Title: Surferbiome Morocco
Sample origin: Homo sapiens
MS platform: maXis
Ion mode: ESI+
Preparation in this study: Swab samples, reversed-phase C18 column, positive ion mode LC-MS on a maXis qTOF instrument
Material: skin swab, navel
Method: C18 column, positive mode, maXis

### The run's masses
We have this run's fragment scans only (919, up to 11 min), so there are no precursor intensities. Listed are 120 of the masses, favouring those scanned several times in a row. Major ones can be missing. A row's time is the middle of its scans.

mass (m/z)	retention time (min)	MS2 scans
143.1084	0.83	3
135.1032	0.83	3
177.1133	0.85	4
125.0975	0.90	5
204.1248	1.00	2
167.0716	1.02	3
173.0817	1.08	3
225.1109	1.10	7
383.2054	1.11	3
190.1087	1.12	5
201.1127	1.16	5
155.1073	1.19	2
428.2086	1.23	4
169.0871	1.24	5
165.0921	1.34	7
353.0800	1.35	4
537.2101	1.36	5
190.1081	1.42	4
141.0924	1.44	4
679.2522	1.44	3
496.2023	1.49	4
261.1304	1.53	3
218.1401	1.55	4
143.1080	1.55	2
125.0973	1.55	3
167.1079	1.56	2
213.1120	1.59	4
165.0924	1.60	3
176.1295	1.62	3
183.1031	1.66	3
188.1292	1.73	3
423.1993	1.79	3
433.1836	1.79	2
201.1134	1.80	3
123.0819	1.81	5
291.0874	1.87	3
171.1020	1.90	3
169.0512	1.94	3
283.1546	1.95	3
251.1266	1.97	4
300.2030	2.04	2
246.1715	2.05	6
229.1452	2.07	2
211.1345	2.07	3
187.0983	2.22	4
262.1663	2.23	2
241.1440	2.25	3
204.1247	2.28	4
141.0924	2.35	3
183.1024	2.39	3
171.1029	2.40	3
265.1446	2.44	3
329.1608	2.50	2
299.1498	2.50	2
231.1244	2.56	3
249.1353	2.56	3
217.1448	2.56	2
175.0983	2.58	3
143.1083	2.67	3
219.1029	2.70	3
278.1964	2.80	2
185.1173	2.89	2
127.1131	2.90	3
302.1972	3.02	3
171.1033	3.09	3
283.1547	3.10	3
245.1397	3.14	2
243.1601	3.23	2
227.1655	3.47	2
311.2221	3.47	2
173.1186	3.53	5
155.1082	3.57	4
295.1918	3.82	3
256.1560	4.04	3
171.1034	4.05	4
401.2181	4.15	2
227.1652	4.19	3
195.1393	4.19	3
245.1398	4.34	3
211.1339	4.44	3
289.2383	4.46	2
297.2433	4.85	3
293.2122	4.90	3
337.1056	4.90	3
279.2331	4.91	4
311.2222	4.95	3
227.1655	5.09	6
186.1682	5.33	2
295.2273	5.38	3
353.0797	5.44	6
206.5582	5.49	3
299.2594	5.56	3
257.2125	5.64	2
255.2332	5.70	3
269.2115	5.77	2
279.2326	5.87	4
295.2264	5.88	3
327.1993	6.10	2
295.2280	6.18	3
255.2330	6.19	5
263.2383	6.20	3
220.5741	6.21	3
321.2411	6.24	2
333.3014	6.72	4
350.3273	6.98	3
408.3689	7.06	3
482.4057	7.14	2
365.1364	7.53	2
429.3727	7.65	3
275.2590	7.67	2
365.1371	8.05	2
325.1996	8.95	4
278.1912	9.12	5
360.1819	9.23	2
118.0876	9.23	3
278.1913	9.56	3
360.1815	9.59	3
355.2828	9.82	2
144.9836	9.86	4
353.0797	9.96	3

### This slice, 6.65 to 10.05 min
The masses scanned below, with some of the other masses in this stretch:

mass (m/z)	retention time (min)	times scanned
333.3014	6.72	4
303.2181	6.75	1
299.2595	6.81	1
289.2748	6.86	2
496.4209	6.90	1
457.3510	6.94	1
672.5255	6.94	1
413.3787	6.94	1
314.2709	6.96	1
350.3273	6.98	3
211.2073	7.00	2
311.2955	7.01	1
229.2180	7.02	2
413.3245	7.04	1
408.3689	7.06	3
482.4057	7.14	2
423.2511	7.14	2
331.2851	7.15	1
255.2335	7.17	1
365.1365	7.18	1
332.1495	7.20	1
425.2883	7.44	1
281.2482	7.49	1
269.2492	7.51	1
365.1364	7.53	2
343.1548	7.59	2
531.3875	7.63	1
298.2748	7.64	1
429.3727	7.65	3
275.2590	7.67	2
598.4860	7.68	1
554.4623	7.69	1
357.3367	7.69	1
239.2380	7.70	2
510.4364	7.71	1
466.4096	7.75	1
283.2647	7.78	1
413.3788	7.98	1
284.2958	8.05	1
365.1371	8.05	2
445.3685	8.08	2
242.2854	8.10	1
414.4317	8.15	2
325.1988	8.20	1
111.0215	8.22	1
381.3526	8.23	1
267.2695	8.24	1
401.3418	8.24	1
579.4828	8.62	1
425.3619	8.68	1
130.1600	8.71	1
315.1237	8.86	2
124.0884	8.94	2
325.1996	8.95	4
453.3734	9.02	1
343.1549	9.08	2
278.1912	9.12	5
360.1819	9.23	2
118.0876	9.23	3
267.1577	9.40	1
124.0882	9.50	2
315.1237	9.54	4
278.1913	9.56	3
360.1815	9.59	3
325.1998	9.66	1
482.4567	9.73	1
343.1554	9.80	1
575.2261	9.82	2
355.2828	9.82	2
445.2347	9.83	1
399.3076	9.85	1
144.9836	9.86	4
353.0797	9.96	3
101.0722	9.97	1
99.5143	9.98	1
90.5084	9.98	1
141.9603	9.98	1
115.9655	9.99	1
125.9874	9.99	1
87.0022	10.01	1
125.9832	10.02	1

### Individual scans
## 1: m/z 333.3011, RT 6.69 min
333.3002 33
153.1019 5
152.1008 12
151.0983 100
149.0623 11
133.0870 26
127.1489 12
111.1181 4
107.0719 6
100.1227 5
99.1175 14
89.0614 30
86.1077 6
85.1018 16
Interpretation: Tentatively 2-[2-(2-tridecoxyethoxy)ethoxy]ethanol, CCCCCCCCCCCCCOCCOCCOCCO or a related isomer (C19H40O4, [M+H]+).
Candidates for C19H40O4 [M+H]+, with the chance of each:
2-[2-(2-tridecoxyethoxy)ethoxy]ethanol, CCCCCCCCCCCCCOCCOCCOCCO: 0.41
none of these: 0.59
Peaks:
85.1018 C6H13+
99.1175 C7H15+
107.0719 C4H11O3+
111.1181 C8H15+
127.1489 C9H19+
151.0983 C6H15O4+
333.3002 C19H41O4+ precursor

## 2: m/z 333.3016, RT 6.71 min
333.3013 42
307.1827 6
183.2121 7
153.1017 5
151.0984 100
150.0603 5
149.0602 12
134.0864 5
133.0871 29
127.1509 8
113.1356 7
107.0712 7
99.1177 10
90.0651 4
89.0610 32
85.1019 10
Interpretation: Tentatively 2-[2-(2-tridecoxyethoxy)ethoxy]ethanol, CCCCCCCCCCCCCOCCOCCOCCO or a related isomer (C19H40O4, [M+H]+).
Candidates for C19H40O4 [M+H]+, with the chance of each:
2-[2-(2-tridecoxyethoxy)ethoxy]ethanol, CCCCCCCCCCCCCOCCOCCOCCO: 0.41
none of these: 0.59
Peaks:
85.1019 C6H13+
99.1177 C7H15+
107.0712 C4H11O3+
127.1509 C9H19+
151.0984 C6H15O4+
183.2121 C13H27+
333.3013 C19H41O4+ precursor

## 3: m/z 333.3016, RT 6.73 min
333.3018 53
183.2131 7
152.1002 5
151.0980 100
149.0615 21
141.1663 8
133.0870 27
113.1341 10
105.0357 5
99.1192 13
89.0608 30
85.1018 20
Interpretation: Tentatively 2-[2-(2-tridecoxyethoxy)ethoxy]ethanol, CCCCCCCCCCCCCOCCOCCOCCO or a related isomer (C19H40O4, [M+H]+).
Candidates for C19H40O4 [M+H]+, with the chance of each:
2-[2-(2-tridecoxyethoxy)ethoxy]ethanol, CCCCCCCCCCCCCOCCOCCOCCO: 0.41
none of these: 0.59
Peaks:
85.1018 C6H13+
99.1192 C7H15+
113.1341 C8H17+
141.1663 C10H21+
151.0980 C6H15O4+
183.2131 C13H27+
333.3018 C19H41O4+ precursor

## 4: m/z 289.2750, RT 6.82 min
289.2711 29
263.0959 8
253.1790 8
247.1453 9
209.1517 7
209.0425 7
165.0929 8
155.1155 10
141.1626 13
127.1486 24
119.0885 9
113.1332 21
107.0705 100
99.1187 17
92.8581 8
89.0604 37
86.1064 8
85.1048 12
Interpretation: Best ion formula, uncertain: C17H37O3+.
Peaks:
99.1187 C7H15+
107.0705 C4H11O3+
113.1332 C8H17+
127.1486 C9H19+

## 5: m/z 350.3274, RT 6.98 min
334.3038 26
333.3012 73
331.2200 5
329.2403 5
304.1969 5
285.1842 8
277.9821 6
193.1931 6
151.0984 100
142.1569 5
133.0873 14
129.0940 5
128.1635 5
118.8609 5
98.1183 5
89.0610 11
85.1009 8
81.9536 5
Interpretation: Best ion formula, uncertain: C19H44NO4+. A better scan would help confirm this.
Candidates for C19H40O4 [M+NH4]+, with the chance of each:
2-[2-(2-tridecoxyethoxy)ethoxy]ethanol, CCCCCCCCCCCCCOCCOCCOCCO: 0.28
none of these: 0.72
Peaks:
85.1009 C6H13+
151.0984 C6H15O4+
333.3012 C19H41O4+ (NH3 lost)

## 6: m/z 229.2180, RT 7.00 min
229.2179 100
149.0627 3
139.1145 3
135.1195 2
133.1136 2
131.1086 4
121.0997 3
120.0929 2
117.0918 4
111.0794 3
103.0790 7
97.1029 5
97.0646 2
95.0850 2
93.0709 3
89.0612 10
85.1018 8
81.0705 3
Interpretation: The ion is C14H29O2+.

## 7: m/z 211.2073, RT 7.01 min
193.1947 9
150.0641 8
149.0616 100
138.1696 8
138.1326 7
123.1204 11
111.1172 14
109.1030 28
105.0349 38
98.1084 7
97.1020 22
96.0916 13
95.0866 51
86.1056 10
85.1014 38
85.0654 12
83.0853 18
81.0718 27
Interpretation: The ion is C14H27O+.
Peaks:
81.0718 C6H9+
83.0853 C6H11+
85.0654 C5H9O+
85.1014 C6H13+
95.0866 C7H11+
97.1020 C7H13+
109.1030 C8H13+
111.1172 C8H15+
193.1947 C14H25+ (H2O lost)

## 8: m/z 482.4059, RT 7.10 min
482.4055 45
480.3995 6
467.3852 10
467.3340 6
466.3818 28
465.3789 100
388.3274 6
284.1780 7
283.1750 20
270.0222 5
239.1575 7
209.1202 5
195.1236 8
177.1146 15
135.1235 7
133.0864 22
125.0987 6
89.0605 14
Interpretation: C25H56NO7+; most likely C25H52O7 as [M+NH4]+. No structure assigned. Class: Organooxygen compounds.
Candidates for C25H52O7 [M+NH4]+, with the chance of each:
CCCCCCCCCCCCCOCCOCCOCCOCCOCCOCCO: 0.16
CC(C)CCCCCCCCCCOCCOCCOCCOCCOCCOCCO: 0.15
none of these: 0.69
Peaks:
125.0987 C8H13O+
195.1236 C8H19O5+
209.1202 C12H17O3+
283.1750 C12H27O7+
465.3789 C25H53O7+ (NH3 lost)

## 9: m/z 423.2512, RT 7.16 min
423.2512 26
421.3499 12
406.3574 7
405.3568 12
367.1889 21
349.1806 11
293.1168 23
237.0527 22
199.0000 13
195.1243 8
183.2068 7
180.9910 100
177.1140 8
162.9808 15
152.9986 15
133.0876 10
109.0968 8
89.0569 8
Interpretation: Tentatively dibutyl 2-dibutoxyphosphorylbutanedioate, CCCCOC(=O)CC(C(=O)OCCCC)P(=O)(OCCCC)OCCCC (C20H39O7P, [M+H]+).
Candidates for C20H39O7P [M+H]+, with the chance of each:
dibutyl 2-dibutoxyphosphorylbutanedioate, CCCCOC(=O)CC(C(=O)OCCCC)P(=O)(OCCCC)OCCCC: 0.58
(1,4-dioctoxy-1,4-dioxobutan-2-yl)phosphonic acid, CCCCCCCCOC(=O)CC(C(=O)OCCCCCCCC)P(=O)(O)O: 0.09
2-dioctoxyphosphorylbutanedioic acid, CCCCCCCCOP(=O)(OCCCCCCCC)C(CC(=O)O)C(=O)O: 0.04
none of these: 0.29
Peaks:
133.0876 C6H13O3+
162.9808 C4H4O5P+
177.1140 C8H17O4+
180.9910 C4H6O6P+
199.0000 C4H8O7P+
237.0527 C8H14O6P+
293.1168 C12H22O6P+
349.1806 C16H30O6P+ (C4H10O lost)
367.1889 C16H32O7P+ (C4H8 lost)
423.2512 C20H40O7P+ precursor

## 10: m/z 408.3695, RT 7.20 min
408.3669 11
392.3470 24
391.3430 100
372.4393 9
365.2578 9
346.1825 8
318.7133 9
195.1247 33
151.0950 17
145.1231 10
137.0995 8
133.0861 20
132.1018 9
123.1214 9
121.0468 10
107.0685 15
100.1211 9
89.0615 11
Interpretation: Best ion formula, uncertain: C22H50NO5+.
Candidates for C22H46O5 [M+NH4]+, with the chance of each:
2-[2-[2-(2-tetradecoxyethoxy)ethoxy]ethoxy]ethanol, CCCCCCCCCCCCCCOCCOCCOCCOCCO: 0.38
none of these: 0.62
Peaks:
145.1231 C8H17O2+
195.1247 C8H19O5+
391.3430 C22H47O5+ (NH3 lost)

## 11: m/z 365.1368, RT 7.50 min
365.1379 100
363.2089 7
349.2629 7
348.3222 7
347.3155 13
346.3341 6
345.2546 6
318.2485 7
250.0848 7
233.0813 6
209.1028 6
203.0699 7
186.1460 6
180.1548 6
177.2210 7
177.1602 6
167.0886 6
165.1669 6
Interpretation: Best ion formula, uncertain: C20H22NaO5+. This ion alone may not settle the call.

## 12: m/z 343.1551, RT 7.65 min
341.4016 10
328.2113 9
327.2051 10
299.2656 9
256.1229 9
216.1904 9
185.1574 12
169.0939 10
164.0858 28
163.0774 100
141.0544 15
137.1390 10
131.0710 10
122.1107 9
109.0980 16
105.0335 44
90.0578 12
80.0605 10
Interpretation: [M+H]+ of C20H22O5; probably Di(propylene glycol) dibenzoate, CC(COCC(C)OC(=O)c1ccccc1)OC(=O)c1ccccc1 or a near isomer.
Candidates for C20H22O5 [M+H]+, with the chance of each:
Di(propylene glycol) dibenzoate, CC(COCC(C)OC(=O)c1ccccc1)OC(=O)c1ccccc1: 0.43
3-(3-benzoyloxypropoxy)propyl benzoate, O=C(OCCCOCCCOC(=O)c1ccccc1)c1ccccc1: 0.08
2-(2-benzoyloxypropoxy)propyl benzoate, CC(COC(=O)c1ccccc1)OCC(C)OC(=O)c1ccccc1: 0.06
none of these: 0.43
Peaks:
105.0335 C7H5O+
131.0710 C6H11O3+
141.0544 C7H9O3+
163.0774 C10H11O2+

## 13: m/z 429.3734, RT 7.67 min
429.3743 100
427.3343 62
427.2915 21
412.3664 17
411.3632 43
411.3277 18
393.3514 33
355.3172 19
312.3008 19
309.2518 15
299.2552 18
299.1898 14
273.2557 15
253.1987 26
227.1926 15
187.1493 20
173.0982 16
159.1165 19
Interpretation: Best ion formula, uncertain: C29H49O2+.

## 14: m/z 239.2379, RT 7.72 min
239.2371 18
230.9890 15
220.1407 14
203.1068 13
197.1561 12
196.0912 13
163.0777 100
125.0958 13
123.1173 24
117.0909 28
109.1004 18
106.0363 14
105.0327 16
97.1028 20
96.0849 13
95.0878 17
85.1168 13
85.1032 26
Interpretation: The ion is C16H31O+. A better scan would help confirm this. Some main peaks are unassigned, so the spectrum may be mixed.

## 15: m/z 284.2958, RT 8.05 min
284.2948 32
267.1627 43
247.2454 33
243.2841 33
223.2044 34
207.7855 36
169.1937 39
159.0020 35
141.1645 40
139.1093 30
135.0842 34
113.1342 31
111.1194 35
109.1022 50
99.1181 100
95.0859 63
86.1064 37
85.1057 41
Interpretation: Best ion formula, uncertain: C18H38NO+. Some main peaks are unassigned, so the spectrum may be mixed.

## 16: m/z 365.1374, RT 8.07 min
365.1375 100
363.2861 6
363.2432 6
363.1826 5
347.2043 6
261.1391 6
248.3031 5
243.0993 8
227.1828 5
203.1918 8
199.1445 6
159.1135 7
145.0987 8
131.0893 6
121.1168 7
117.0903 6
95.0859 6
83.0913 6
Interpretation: Best ion formula, uncertain: C20H22NaO5+. This ion alone may not settle the call.

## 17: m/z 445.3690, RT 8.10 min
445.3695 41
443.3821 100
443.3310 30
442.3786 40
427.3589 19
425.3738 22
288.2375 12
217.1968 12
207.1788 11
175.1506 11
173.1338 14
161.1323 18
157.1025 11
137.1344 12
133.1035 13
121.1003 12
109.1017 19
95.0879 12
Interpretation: Best ion formula, uncertain: C29H49O3+. A better scan would help confirm this.

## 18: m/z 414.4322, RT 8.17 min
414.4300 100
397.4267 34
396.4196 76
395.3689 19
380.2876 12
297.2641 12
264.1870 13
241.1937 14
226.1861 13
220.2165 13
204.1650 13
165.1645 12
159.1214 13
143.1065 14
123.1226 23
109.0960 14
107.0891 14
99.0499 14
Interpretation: Best ion formula, uncertain: C26H56NO2+. Some main peaks are unassigned, so the spectrum may be mixed.

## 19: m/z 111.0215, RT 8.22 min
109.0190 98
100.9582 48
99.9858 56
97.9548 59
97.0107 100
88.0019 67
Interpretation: Best ion formula, uncertain: C2H8O3P+. Some main peaks are unassigned, so the spectrum may be mixed.

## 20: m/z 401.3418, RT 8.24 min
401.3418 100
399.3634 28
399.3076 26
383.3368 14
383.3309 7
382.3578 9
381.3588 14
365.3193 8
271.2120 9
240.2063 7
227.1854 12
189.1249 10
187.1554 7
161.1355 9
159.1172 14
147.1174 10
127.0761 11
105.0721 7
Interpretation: Best ion formula, uncertain: C27H45O2+. A better scan would help confirm this.

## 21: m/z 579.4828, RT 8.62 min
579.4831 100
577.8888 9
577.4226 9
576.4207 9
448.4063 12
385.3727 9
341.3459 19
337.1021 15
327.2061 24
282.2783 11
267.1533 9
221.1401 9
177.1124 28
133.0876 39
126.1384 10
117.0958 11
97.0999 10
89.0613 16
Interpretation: Best ion formula, uncertain: C32H67O8+. This spectrum alone may not be enough to confirm it.

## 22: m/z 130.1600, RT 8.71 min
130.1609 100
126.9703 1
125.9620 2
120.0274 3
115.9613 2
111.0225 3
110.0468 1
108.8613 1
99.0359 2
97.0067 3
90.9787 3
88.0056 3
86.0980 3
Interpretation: Best ion formula, uncertain: C8H20N+.

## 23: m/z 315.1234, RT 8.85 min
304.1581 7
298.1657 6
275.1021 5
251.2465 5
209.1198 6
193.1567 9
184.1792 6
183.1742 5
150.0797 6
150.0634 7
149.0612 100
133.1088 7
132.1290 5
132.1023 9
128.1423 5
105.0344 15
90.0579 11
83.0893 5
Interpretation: Tentatively Diethylene glycol dibenzoate, O=C(OCCOCCOC(=O)c1ccccc1)c1ccccc1 or a related isomer (C18H18O5, [M+H]+).
Candidates for C18H18O5 [M+H]+, with the chance of each:
Diethylene glycol dibenzoate, O=C(OCCOCCOC(=O)c1ccccc1)c1ccccc1: 0.43
none of these: 0.57
Peaks:
105.0344 C7H5O+
149.0612 C9H9O2+

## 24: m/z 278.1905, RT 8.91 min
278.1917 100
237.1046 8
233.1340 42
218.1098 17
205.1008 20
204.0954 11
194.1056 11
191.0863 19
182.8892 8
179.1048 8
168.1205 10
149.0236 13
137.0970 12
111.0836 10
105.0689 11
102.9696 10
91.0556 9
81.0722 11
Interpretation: Best ion formula, uncertain: C20H24N+.

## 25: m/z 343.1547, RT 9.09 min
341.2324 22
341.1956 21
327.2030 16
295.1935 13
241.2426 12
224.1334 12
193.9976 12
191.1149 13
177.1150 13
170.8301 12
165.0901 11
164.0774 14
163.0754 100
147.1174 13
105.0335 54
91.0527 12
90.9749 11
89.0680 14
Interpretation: [M+H]+ of C20H22O5; probably Di(propylene glycol) dibenzoate, CC(COCC(C)OC(=O)c1ccccc1)OC(=O)c1ccccc1 or a near isomer.

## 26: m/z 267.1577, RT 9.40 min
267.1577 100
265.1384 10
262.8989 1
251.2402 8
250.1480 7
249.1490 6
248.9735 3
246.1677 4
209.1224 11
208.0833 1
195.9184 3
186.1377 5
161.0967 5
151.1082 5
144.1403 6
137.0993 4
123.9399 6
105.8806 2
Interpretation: Losses from the precursor: H2O to 249.1490, C3H9N to 208.0833.

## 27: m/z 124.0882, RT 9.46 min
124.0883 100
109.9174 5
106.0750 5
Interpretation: Best ion formula, uncertain: C6H10N3+. A better scan would help confirm this.

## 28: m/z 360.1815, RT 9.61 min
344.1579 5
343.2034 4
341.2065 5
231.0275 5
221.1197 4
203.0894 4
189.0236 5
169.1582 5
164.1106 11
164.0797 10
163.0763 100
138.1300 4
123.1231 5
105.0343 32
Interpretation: Best ion formula, uncertain: C20H26NO5+. A better scan would help confirm this.
Peaks:
105.0343 C7H5O+
138.1300 C9H16N+
163.0763 C10H11O2+
221.1197 C13H17O3+

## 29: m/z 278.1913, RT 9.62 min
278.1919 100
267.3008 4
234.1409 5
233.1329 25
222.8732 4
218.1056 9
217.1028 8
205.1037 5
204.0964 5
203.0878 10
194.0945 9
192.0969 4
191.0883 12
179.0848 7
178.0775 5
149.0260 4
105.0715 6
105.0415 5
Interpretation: The ion is C20H24N+.

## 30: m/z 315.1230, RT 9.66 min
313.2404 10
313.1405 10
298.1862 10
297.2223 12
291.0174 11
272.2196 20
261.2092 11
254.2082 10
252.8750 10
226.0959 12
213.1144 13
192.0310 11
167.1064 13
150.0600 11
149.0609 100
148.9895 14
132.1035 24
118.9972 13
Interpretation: Best ion formula, uncertain: C18H19O5+. A better scan would help confirm this.

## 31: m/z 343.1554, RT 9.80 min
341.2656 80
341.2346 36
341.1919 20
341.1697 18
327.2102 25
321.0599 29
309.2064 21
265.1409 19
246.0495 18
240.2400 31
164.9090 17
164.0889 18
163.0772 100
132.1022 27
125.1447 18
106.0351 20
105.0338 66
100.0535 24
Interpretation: Best ion formula, uncertain: C20H23O5+. Some main peaks are unassigned, so the spectrum may be mixed.

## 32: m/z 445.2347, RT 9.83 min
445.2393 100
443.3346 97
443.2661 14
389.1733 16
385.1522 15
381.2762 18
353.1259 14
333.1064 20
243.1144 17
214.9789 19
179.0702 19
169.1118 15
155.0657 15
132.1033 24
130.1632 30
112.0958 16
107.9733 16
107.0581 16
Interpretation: Best ion formula, uncertain: C20H39NaO7P+. This spectrum alone may not be enough to confirm it.

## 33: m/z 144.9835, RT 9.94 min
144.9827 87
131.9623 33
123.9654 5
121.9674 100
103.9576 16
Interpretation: Probably not a sample metabolite as such: iron adduct ion, FeC3H7NO2+. A better scan would help confirm this.

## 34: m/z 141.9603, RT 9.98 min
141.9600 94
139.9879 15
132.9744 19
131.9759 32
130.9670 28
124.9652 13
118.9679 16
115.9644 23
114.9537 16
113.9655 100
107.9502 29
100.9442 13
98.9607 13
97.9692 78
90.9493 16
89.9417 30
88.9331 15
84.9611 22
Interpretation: Likely inorganic or metal-containing ion.

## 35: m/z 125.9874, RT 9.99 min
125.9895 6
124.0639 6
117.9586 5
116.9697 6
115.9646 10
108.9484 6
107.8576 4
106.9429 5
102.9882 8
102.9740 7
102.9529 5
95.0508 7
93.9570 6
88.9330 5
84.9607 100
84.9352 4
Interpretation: Probably not a sample metabolite as such: calcium adduct ion, CaC3H4NO2+.

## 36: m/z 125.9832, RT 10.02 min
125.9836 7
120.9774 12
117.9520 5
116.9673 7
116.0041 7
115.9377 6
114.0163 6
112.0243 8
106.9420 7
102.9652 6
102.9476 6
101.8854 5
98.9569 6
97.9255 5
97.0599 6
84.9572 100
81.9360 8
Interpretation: Likely inorganic or metal-containing ion. A better scan would help confirm this.

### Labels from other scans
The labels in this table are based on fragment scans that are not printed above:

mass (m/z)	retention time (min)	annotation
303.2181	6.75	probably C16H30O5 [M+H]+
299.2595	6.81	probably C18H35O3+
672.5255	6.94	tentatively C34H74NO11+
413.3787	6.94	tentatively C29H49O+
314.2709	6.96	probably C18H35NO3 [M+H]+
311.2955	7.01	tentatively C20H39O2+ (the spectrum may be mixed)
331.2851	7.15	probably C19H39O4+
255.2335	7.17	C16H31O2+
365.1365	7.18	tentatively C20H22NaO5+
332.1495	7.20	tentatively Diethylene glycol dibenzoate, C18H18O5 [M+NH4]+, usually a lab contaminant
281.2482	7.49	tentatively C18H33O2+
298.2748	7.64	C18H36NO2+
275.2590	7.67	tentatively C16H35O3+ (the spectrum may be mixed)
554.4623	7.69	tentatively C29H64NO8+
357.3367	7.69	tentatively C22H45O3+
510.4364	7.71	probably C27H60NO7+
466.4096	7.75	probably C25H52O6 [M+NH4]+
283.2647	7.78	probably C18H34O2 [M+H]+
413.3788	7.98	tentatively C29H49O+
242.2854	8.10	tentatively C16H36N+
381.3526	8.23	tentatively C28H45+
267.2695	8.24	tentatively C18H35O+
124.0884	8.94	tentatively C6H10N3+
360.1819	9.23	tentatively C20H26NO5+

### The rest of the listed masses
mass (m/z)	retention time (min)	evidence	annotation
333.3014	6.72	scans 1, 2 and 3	tentatively 2-[2-(2-tridecoxyethoxy)ethoxy]ethanol or an isomer, C19H40O4 [M+H]+, usually a lab contaminant
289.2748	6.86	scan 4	tentatively C17H37O3+
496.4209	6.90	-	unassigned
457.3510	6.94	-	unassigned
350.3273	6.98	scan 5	tentatively C19H44NO4+
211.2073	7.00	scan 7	C14H27O+
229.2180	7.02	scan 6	probably C14H29O2+
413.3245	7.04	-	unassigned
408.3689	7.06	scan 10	tentatively C22H50NO5+
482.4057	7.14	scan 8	probably C25H52O7 [M+NH4]+
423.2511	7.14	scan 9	tentatively dibutyl 2-dibutoxyphosphorylbutanedioate, C20H39O7P [M+H]+, usually a lab contaminant
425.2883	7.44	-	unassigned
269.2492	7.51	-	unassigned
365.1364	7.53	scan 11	tentatively C20H22NaO5+
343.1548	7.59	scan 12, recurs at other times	likely Di(propylene glycol) dibenzoate or an isomer, C20H22O5 [M+H]+, usually a lab contaminant (perhaps background, or a peak's tail)
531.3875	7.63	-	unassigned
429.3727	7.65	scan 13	tentatively C29H49O2+
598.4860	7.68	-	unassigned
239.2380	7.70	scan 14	probably C16H31O+ (the spectrum may be mixed)
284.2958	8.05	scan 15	tentatively C18H38NO+ (the spectrum may be mixed)
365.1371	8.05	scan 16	tentatively C20H22NaO5+
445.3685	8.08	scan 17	tentatively C29H49O3+
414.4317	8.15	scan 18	tentatively C26H56NO2+ (the spectrum may be mixed)
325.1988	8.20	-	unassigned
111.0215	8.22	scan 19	tentatively C2H8O3P+ (the spectrum may be mixed)
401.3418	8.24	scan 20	tentatively C27H45O2+
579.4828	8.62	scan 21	tentatively C32H67O8+
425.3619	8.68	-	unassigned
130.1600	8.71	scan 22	tentatively C8H20N+
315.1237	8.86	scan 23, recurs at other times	tentatively Diethylene glycol dibenzoate or an isomer, C18H18O5 [M+H]+, usually a lab contaminant (perhaps background, or a peak's tail)
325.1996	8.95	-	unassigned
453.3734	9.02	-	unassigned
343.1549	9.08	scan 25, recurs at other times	likely Di(propylene glycol) dibenzoate or an isomer, C20H22O5 [M+H]+, usually a lab contaminant (perhaps background, or a peak's tail)
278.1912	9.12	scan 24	tentatively C20H24N+
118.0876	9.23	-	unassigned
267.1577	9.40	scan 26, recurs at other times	unassigned (perhaps background, or a peak's tail)
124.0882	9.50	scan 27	tentatively C6H10N3+
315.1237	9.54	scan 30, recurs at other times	tentatively C18H19O5+ (perhaps background, or a peak's tail)
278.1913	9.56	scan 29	probably C20H24N+
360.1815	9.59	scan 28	tentatively C20H26NO5+
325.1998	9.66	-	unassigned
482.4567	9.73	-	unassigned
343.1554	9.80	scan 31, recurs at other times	tentatively C20H23O5+ (the spectrum may be mixed) (perhaps background, or a peak's tail)
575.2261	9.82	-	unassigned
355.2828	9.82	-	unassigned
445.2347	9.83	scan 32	tentatively C20H39NaO7P+
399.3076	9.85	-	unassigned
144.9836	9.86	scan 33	probably an iron adduct ion
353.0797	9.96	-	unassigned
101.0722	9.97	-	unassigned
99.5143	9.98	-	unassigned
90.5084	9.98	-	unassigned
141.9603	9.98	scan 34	probably an inorganic or metal-containing ion
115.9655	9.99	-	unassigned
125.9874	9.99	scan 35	probably a calcium adduct ion
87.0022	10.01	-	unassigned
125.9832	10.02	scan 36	probably an inorganic or metal-containing ion